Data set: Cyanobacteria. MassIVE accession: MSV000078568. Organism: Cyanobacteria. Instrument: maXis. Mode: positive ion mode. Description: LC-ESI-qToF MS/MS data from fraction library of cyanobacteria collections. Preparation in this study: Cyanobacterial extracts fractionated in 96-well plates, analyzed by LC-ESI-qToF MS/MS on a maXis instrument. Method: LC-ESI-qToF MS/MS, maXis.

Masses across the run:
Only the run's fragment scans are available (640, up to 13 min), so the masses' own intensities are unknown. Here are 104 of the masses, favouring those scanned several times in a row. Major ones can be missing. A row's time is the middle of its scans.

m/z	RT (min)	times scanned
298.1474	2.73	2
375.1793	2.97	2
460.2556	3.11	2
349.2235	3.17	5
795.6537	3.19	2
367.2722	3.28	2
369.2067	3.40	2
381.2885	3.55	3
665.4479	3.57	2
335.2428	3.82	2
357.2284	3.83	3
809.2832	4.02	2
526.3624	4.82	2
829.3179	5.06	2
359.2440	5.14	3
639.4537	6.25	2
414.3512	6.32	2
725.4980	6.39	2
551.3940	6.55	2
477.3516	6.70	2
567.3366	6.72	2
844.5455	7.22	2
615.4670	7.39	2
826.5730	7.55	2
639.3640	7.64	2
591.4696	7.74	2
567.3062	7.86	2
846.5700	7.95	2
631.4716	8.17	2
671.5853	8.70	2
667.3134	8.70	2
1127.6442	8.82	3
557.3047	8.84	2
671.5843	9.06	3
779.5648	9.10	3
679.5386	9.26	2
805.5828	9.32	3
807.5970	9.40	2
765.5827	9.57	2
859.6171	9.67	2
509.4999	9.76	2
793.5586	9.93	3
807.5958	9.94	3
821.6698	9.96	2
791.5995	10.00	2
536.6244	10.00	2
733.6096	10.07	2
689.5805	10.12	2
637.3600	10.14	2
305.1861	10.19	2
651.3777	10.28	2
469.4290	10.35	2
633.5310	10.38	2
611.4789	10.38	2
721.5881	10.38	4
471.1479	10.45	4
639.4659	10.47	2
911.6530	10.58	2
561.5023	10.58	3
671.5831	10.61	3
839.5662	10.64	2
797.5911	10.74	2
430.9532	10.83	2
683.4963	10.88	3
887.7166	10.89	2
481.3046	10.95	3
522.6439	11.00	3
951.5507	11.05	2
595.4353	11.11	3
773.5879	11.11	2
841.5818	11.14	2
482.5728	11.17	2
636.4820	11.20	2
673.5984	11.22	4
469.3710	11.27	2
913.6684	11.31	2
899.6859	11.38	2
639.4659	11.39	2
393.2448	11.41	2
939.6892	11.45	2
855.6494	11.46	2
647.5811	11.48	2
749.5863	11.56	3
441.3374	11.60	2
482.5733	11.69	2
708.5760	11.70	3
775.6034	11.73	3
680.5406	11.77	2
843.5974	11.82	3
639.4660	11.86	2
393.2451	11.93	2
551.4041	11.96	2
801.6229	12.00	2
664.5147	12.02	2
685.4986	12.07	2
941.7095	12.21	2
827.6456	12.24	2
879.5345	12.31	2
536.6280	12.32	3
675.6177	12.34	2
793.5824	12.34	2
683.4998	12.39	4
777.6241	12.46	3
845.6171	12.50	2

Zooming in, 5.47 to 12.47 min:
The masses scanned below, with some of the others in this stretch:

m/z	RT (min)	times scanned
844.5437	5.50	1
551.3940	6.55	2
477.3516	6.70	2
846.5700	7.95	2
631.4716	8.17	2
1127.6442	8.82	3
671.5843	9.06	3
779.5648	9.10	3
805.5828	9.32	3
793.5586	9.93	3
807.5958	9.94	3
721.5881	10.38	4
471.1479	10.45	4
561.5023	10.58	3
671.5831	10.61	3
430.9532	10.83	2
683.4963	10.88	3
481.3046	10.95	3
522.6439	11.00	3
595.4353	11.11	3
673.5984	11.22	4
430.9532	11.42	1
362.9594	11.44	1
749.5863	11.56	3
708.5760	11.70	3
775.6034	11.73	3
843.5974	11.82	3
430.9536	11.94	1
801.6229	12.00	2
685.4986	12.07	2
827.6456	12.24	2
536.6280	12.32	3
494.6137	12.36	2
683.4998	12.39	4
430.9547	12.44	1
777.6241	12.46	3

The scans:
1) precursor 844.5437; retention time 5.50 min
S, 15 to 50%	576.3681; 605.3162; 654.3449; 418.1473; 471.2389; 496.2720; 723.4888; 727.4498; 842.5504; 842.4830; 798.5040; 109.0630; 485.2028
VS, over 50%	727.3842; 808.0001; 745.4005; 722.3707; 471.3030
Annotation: Tentative composition C50H74N3O8+. Another ion of the same compound would help confirm this.

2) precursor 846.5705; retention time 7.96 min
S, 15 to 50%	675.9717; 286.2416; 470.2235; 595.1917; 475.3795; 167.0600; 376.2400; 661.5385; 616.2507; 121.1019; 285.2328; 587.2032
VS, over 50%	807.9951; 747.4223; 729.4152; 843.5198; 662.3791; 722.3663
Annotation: Tentative composition C48H81NO9P+. Another ion of the same compound would help confirm this.

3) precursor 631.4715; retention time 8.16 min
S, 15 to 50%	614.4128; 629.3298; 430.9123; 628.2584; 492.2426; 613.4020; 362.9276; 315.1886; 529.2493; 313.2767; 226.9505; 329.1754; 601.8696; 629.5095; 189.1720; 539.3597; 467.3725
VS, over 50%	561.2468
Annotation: Tentative composition C40H64NaO4+. A better scan would help confirm this.

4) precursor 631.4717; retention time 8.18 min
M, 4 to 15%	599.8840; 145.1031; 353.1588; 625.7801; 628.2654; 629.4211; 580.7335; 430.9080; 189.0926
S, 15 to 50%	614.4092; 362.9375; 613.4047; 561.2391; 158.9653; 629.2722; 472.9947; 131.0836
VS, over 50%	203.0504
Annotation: Tentative composition C40H64NaO4+. A better scan would help confirm this.

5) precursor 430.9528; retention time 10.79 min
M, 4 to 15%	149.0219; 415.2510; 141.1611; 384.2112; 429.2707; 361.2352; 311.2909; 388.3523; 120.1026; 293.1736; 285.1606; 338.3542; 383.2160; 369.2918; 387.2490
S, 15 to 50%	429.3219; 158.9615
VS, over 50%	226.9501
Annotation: Reads as inorganic or metal-containing ion. A better scan would help confirm this. Estimated probability 0.74.

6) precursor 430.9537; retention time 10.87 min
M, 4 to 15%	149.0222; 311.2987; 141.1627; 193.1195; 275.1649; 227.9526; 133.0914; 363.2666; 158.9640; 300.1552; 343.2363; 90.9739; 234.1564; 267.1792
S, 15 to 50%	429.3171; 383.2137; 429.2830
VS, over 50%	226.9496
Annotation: Reads as inorganic or metal-containing ion. A better scan would help confirm this. Estimated probability 0.74.

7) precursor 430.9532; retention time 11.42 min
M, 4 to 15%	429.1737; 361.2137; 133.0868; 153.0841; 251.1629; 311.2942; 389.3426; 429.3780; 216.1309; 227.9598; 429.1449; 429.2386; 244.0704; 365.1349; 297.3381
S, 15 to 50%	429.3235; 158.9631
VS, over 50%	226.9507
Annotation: Reads as inorganic or metal-containing ion. A better scan would help confirm this. Estimated probability 0.76.

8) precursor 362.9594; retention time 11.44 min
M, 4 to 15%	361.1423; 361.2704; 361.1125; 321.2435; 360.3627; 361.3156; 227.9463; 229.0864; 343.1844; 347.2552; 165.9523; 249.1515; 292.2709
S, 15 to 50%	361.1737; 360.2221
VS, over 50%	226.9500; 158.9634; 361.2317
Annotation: Reads as inorganic or metal-containing ion. A better scan would help confirm this. Estimated probability 0.71.

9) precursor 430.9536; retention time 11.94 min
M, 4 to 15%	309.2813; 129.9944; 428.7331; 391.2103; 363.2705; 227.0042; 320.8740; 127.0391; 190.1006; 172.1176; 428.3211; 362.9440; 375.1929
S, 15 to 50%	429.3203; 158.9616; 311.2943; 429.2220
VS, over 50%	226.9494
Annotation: Reads as inorganic or metal-containing ion. A better scan would help confirm this. Estimated probability 0.75.

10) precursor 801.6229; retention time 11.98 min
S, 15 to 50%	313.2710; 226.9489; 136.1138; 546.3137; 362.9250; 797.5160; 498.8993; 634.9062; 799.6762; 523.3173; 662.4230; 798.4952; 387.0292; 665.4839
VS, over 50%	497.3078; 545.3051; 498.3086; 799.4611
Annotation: Tentative composition C45H87NO8P+. What was isolated is the M+1 isotope of that ion.

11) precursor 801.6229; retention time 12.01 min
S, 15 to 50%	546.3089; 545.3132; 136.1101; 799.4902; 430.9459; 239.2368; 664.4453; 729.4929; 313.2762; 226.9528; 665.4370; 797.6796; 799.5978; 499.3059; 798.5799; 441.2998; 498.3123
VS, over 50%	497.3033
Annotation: Tentative composition C45H87NO8P+. What was isolated is the M+1 isotope of that ion.

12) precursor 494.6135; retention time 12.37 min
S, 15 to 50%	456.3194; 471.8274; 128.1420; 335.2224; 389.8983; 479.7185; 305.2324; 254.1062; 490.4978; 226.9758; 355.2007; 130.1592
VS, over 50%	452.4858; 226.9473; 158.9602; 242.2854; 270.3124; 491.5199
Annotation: Reads as inorganic or metal-containing ion. A better scan would help confirm this. Estimated probability 0.63.

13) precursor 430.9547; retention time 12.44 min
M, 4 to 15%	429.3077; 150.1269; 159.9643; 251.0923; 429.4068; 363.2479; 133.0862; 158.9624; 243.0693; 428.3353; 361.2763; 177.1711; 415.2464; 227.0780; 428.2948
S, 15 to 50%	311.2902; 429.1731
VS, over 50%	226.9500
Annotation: Reads as inorganic or metal-containing ion. A better scan would help confirm this. Estimated probability 0.74.

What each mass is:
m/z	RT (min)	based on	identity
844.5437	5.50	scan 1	tentatively C50H74N3O8+
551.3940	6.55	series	probably a PEG-type polymer or detergent, one of a series 44.026 Da apart in neutral mass
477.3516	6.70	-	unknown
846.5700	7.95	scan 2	tentatively C48H81NO9P+
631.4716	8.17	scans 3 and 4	tentatively C40H64NaO4+
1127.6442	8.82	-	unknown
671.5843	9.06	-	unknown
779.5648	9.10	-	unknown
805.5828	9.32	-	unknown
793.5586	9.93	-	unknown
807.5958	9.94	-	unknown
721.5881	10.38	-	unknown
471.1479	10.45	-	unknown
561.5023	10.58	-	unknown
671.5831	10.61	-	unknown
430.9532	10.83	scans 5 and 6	probably an inorganic or metal-containing ion
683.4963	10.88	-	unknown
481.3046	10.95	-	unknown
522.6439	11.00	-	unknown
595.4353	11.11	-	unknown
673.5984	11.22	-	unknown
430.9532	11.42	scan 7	probably an inorganic or metal-containing ion
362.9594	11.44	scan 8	probably an inorganic or metal-containing ion
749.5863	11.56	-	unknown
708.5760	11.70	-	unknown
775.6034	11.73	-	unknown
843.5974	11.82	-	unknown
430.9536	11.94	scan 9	probably an inorganic or metal-containing ion
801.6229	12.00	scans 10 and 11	perhaps an isotope peak of C45H87NO8P+
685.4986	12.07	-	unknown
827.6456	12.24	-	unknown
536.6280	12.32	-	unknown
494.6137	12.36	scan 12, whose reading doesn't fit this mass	unknown
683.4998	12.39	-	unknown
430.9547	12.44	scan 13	probably an inorganic or metal-containing ion
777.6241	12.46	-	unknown